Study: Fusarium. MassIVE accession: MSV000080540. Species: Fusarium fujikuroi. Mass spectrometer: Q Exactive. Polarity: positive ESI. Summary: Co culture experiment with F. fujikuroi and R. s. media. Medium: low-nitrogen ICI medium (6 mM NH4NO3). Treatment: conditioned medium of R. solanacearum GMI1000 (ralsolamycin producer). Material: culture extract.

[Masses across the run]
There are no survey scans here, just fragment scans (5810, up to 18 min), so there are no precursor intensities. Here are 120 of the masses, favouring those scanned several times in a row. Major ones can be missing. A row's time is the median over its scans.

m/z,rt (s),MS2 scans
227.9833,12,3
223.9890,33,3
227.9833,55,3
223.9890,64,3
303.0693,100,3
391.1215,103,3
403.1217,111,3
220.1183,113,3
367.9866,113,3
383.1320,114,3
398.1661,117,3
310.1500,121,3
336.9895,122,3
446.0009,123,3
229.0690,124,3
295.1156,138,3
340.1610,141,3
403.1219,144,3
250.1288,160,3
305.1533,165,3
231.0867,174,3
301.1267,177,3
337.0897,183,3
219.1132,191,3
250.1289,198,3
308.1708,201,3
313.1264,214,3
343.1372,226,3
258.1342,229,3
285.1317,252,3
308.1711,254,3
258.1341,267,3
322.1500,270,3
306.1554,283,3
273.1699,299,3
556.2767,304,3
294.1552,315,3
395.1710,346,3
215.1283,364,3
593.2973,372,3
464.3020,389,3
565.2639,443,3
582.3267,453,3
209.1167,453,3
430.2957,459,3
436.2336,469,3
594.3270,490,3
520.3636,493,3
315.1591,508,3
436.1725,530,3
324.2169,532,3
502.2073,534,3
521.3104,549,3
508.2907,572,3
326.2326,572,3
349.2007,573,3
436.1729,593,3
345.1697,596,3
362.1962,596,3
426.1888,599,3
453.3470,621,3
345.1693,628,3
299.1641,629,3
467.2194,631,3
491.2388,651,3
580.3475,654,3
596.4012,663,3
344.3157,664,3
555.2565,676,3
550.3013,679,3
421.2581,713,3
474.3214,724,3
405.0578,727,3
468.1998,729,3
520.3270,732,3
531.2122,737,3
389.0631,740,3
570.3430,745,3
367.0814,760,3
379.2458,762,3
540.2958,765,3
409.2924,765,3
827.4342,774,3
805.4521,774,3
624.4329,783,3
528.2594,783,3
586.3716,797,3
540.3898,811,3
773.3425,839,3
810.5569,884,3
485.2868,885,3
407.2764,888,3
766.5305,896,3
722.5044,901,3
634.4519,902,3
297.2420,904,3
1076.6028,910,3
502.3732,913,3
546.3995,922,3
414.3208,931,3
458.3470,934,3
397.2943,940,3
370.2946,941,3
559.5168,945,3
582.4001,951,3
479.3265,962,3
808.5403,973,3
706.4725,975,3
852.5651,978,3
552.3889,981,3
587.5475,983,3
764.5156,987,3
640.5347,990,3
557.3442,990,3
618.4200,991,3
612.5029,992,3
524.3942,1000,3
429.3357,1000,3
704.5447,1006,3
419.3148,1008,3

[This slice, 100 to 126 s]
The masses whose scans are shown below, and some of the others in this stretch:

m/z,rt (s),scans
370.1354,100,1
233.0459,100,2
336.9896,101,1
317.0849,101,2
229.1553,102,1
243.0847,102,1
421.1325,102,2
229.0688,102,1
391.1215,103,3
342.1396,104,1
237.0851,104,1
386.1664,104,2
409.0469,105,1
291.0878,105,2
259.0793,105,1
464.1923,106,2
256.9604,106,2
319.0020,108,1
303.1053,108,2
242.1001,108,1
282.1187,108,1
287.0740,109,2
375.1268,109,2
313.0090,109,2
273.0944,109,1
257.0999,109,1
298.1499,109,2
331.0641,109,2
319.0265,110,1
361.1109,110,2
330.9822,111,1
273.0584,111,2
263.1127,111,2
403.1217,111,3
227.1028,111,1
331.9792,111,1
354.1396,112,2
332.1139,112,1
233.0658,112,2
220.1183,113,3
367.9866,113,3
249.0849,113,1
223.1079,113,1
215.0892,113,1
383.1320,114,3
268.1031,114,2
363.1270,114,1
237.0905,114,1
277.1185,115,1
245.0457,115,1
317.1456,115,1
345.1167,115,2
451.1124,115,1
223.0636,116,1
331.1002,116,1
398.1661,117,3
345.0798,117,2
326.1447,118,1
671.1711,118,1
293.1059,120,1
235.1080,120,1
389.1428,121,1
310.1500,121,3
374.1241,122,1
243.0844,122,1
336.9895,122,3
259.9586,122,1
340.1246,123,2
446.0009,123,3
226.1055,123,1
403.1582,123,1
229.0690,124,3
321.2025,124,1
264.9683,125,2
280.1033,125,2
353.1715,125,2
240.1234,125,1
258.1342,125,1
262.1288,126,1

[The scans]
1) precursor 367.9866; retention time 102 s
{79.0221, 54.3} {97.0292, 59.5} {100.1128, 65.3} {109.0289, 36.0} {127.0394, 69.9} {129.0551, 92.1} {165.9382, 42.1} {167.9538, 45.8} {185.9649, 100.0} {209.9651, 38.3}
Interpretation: Ranked ion formulas (unconfirmed): C9H12N3O7P2S+ 0.19. Low-mass fragments fit 129.0551 C6H9O3+, 127.0394 C6H7O3+, 109.0289 C6H5O2+, 100.1128 C6H14N+, 97.0292 C5H5O2+.

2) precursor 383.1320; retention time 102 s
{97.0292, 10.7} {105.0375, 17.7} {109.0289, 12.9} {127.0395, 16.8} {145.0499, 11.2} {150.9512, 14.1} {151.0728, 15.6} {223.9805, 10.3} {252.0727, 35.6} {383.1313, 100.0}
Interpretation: Low-mass fragments fit 127.0395 C6H7O3+, 109.0289 C6H5O2+, 97.0292 C5H5O2+.

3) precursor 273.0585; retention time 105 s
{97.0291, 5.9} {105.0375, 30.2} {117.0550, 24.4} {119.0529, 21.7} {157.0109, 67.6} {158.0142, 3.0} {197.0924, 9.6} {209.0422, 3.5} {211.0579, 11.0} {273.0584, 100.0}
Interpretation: C9H14NaO8+; most likely C9H14O8 as [M+Na]+. No structure assigned. This scan alone may not settle the call.

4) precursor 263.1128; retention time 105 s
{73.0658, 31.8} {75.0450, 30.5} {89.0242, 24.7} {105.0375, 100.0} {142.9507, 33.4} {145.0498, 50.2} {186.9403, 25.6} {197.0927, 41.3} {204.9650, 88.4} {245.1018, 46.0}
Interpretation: Low-mass fragments fit 89.0242 C3H5O3+, 75.0450 C3H7O2+, 73.0658 C4H9O+.

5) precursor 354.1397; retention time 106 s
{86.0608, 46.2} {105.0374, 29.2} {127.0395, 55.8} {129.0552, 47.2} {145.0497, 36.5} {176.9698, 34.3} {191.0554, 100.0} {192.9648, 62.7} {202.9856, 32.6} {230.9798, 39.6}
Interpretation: Fragment formulas: 191.0554 C7H11O6+, 127.0395 C6H7O3+. Ion formula probably C13H24NO10+.

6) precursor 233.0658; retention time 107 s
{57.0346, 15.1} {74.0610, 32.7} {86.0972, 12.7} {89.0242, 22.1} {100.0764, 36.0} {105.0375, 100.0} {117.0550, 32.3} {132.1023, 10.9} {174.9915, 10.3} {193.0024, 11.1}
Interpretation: Precursor loses C6H8O6 to 57.0346. Low-mass fragments fit 117.0550 C5H9O3+, 89.0242 C3H5O3+, 74.0610 C3H8NO+.

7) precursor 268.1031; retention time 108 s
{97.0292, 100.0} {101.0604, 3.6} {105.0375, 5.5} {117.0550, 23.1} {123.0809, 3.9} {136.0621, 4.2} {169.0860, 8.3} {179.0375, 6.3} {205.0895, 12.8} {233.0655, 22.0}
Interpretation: Appears at about the same time as scan 3, and the two masses fit one molecule, C9H14O8, as [M+Na]+ there and [M+NH4]+ here. That would make the ion C9H18NO8+.

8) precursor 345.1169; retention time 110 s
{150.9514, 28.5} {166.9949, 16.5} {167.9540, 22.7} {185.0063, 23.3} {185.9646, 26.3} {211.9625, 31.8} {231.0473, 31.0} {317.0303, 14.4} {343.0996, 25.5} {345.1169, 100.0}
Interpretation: Likely metal adduct ion.

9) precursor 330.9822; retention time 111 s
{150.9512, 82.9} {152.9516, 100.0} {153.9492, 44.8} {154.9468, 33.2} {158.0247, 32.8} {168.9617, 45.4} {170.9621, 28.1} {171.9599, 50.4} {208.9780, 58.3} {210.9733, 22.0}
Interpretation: Likely inorganic or metal-containing ion.

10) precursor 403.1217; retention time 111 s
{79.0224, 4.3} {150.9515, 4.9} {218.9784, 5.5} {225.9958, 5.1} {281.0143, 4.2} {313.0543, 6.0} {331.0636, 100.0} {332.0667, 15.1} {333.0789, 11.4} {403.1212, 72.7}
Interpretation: Likely iron adduct ion: FeC15H29N3O4S+. This scan alone may not settle the call.

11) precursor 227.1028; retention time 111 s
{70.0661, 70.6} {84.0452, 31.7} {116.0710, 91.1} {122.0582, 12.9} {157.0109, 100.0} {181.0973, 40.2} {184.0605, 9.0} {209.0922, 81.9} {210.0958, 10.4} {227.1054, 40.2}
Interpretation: Peaks explained: 209.0922 C10H13N2O3+, 184.0605 C8H10NO4+, 181.0973 C9H13N2O2+, 116.0710 C5H10NO2+, 84.0452 C4H6NO+, 70.0661 C4H8N+. Composition C10H15N2O4+; not identified further. Likely class: Carboxylic acids and derivatives.

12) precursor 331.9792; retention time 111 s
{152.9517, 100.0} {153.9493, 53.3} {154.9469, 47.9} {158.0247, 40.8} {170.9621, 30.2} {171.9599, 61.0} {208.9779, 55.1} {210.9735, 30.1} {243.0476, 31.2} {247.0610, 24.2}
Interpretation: Likely inorganic or metal-containing ion.

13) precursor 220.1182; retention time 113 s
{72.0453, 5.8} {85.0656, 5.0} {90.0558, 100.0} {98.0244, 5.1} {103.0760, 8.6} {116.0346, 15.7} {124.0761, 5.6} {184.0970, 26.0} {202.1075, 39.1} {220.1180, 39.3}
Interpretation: Assigned ions: 202.1075 C9H16NO4+, 184.0970 C9H14NO3+, 116.0346 C4H6NO3+, 90.0558 C3H8NO2+. Level 2: pantothenic acid | C9H17NO5 | [M+H]+ | CC(C)(CO)C(O)C(=O)NCCC(=O)O Isomers are not excluded.

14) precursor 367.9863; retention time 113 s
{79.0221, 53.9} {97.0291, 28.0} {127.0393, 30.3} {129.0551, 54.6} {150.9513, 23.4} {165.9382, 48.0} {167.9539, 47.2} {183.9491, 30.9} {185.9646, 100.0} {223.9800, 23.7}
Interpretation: Ranked ion formulas (unconfirmed): C9H12N3O7P2S+ 0.17. Low-mass fragments fit 129.0551 C6H9O3+, 97.0291 C5H5O2+.

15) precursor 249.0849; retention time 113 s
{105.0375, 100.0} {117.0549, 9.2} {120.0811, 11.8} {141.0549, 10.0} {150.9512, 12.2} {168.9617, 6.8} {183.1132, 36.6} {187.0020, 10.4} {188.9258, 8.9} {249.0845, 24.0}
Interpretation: Ion formula probably C10H14N2NaO4+. This ion alone may not settle the call. Some main peaks are unassigned, so the spectrum may be mixed.

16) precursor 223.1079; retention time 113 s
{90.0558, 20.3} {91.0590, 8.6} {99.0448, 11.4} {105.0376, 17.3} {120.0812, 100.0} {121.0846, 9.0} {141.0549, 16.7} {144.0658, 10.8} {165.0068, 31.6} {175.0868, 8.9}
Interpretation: Assigned product ions: 141.0549 C7H9O3+, 120.0812 C8H10N+, 99.0448 C5H7O2+, 90.0558 C3H8NO2+. C11H15N2O3+; most likely C11H14N2O3 as [M+H]+. No structure assigned.

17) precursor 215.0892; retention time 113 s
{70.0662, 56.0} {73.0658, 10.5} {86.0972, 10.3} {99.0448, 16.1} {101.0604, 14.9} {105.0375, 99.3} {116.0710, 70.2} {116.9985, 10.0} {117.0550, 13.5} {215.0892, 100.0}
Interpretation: Low-mass fragments fit 117.0550 C5H9O3+, 101.0604 C5H9O2+, 73.0658 C4H9O+.

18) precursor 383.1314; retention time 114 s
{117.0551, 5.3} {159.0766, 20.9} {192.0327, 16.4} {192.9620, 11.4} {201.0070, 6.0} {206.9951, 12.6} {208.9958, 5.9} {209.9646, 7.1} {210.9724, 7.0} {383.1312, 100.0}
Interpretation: Ion formula probably C16H24NaO9+. This ion alone may not settle the call.

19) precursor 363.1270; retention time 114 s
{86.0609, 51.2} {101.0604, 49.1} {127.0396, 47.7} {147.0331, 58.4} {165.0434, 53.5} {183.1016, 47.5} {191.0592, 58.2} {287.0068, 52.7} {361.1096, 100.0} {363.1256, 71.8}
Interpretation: Low-mass fragments fit 127.0396 C6H7O3+, 101.0604 C5H9O2+, 86.0609 C4H8NO+.

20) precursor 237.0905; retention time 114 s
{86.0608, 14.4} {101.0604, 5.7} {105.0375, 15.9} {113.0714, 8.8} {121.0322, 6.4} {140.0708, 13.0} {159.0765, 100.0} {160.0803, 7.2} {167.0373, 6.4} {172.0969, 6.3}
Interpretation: Ranked ion formulas (unconfirmed): C8H17N2O4S+ 0.52. The first would be C8H16N2O4S as [M+H]+. Low-mass fragments fit 159.0765 C6H11N2O3+, 113.0714 C5H9N2O+, 101.0604 C5H9O2+, 86.0608 C4H8NO+.

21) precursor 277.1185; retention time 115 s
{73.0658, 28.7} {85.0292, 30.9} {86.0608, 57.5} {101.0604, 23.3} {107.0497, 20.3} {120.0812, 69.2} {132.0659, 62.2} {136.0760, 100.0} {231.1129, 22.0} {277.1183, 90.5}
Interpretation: Composition C14H17N2O4+; not identified further. Likely class: Carboxylic acids and derivatives.

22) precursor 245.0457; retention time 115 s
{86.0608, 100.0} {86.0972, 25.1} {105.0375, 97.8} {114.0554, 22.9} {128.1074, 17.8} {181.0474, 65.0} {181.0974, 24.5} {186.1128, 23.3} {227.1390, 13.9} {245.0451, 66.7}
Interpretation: Low-mass fragments fit 114.0554 C5H8NO2+, 86.0608 C4H8NO+.

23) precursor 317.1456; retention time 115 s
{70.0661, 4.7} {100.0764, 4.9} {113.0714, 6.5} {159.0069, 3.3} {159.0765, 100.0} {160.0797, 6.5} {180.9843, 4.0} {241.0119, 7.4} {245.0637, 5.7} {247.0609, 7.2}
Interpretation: Fragments: 159.0765 C6H11N2O3+, 113.0714 C5H9N2O+, 100.0764 C5H10NO+. Ion formula probably C12H21N4O6+.

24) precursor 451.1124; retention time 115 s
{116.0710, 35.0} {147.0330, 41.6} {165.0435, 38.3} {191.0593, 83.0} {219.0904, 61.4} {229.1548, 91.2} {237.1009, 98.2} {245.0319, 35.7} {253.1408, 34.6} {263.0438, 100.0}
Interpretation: Ranked ion formulas (unconfirmed): C16H24N2O11P+ 0.11. Low-mass fragments fit 116.0710 C5H10NO2+.

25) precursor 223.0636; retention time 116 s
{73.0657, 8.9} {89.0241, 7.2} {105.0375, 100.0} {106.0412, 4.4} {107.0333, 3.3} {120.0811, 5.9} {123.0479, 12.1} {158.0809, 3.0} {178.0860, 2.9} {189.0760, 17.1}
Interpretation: Precursor loses H2S to 189.0760. Low-mass fragments fit 120.0811 C8H10N+, 89.0241 C3H5O3+, 73.0657 C4H9O+.

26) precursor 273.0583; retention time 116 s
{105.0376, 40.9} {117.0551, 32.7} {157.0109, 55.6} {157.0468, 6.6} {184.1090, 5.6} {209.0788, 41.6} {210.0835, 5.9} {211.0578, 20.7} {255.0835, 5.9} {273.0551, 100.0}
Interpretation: Low-mass fragments fit 117.0551 C5H9O3+.

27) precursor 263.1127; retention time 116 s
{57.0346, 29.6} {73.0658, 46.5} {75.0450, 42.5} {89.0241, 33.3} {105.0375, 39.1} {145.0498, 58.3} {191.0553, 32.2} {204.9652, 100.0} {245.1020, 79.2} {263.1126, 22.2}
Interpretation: Precursor loses H2O to 245.1020. Low-mass fragments fit 89.0241 C3H5O3+, 75.0450 C3H7O2+, 73.0658 C4H9O+.

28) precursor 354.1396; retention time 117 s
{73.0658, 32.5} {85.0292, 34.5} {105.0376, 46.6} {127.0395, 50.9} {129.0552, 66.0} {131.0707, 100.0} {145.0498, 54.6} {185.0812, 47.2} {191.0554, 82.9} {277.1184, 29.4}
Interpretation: Ion formula probably C13H24NO10+.

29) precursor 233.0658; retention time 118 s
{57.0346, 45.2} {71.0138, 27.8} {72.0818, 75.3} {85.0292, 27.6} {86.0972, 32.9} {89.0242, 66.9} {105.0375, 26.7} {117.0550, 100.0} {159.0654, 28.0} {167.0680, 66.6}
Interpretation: Precursor loses C2H2O3 to 159.0654, C6H10O5 to 71.0138, C6H8O6 to 57.0346. Low-mass fragments fit 117.0550 C5H9O3+, 89.0242 C3H5O3+, 85.0292 C4H5O2+, 71.0138 C3H3O2+.

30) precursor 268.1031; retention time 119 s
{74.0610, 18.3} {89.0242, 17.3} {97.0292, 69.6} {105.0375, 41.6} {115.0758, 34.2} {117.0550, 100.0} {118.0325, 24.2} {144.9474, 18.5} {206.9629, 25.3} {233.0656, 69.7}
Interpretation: This mass peaks at the same time as that of scan 3, and the two masses fit one molecule, C9H14O8, as [M+Na]+ there and [M+NH4]+ here. From this scan alone: Low-mass fragments fit 117.0550 C5H9O3+, 89.0242 C3H5O3+, 74.0610 C3H8NO+.

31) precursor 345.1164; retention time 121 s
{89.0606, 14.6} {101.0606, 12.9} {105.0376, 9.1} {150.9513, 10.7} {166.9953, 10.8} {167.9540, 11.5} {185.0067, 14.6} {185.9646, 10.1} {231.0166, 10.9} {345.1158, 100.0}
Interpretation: Low-mass fragments fit 101.0606 C5H9O2+, 89.0606 C4H9O2+.

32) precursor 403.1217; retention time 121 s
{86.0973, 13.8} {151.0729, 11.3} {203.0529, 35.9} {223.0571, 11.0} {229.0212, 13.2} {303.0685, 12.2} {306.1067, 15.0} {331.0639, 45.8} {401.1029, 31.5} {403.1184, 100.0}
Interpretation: Low-mass fragments fit 86.0973 C5H12N+.

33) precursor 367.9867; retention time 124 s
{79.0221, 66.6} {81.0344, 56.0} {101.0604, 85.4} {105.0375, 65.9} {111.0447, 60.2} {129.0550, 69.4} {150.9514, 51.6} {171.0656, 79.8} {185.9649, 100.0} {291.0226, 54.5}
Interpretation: Ranked ion formulas (unconfirmed): C9H12N3O7P2S+ 0.17. Low-mass fragments fit 129.0550 C6H9O3+, 111.0447 C6H7O2+, 101.0604 C5H9O2+, 81.0344 C5H5O+.

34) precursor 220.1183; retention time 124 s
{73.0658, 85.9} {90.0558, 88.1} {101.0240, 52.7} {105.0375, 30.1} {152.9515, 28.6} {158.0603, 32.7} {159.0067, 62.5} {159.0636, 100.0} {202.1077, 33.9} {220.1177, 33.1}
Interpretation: C9H18NO5+; most likely C9H17NO5 as [M+H]+. No structure assigned.

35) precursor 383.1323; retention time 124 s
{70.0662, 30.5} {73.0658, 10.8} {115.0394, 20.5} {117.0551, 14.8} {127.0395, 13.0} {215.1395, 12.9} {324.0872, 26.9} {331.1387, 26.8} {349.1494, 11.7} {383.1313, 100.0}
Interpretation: Low-mass fragments fit 127.0395 C6H7O3+, 117.0551 C5H9O3+, 115.0394 C5H7O3+, 73.0658 C4H9O+, 70.0662 C4H8N+.

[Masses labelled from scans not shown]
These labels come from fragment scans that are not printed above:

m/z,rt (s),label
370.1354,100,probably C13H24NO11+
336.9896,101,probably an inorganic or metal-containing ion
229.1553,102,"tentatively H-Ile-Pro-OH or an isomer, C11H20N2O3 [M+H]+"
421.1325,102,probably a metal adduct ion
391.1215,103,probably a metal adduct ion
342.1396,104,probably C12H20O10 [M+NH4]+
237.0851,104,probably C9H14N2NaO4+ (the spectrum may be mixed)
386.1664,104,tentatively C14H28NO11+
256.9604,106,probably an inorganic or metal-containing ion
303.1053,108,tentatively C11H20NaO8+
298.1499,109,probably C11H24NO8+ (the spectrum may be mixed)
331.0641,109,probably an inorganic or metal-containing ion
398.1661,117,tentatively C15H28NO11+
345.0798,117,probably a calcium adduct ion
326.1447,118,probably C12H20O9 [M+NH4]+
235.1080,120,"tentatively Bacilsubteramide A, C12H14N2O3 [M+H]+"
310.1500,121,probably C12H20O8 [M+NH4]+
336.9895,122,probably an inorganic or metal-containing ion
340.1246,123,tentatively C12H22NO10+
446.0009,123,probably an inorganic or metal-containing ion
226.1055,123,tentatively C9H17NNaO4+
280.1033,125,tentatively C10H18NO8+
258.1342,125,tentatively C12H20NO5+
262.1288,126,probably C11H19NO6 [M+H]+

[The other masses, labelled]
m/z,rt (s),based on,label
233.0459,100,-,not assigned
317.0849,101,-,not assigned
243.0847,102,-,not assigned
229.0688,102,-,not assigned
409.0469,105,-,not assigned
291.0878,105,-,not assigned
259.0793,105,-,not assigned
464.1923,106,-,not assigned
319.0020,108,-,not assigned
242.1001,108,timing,probably [M+Na]+ of the molecule that gives 220.1183 (putatively pantothenic acid)
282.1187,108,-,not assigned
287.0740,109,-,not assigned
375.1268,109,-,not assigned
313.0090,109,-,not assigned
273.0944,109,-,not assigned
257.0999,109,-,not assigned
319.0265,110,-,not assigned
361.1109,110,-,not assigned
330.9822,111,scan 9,probably an inorganic or metal-containing ion
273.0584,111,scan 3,probably C9H14O8 [M+Na]+
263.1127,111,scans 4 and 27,not assigned
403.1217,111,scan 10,probably an iron adduct ion
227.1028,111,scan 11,C10H15N2O4+
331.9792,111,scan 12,probably an inorganic or metal-containing ion
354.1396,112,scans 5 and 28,tentatively C13H24NO10+
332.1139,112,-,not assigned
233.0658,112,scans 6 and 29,not assigned
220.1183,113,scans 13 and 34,"putatively pantothenic acid, C9H17NO5 [M+H]+"
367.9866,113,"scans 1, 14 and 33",not assigned
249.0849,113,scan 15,tentatively C10H14N2NaO4+ (the spectrum may be mixed)
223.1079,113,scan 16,probably C11H14N2O3 [M+H]+
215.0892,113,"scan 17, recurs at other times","not assigned (perhaps background, or a peak's tail)"
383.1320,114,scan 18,tentatively C16H24NaO9+
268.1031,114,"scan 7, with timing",probably [M+NH4]+ of the molecule that gives 273.0584 (C9H14O8)
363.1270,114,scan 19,not assigned
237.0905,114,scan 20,not assigned
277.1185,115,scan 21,C14H17N2O4+
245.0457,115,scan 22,not assigned
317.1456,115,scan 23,tentatively C12H21N4O6+
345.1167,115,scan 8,probably a metal adduct ion
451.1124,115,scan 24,not assigned
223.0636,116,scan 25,not assigned
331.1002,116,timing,probably [M+Na]+ of the molecule that gives 326.1447 (C12H20O9)
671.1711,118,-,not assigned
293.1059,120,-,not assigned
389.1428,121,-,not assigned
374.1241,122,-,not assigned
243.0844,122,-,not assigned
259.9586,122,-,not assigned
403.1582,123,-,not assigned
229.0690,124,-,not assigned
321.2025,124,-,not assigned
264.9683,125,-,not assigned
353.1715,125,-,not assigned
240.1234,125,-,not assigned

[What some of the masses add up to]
- At 111 s, 2 masses probably come from one molecule, C9H14O8: 273.0584 [M+Na]+ and 268.1031 [M+NH4]+.
- At 113 s, 2 masses probably come from one molecule, putatively pantothenic acid (C9H17NO5): 220.1183 [M+H]+ and 242.1001 [M+Na]+.
- At 118 s, 2 masses probably come from one molecule, C12H20O9: 326.1447 [M+NH4]+ and 331.1002 [M+Na]+.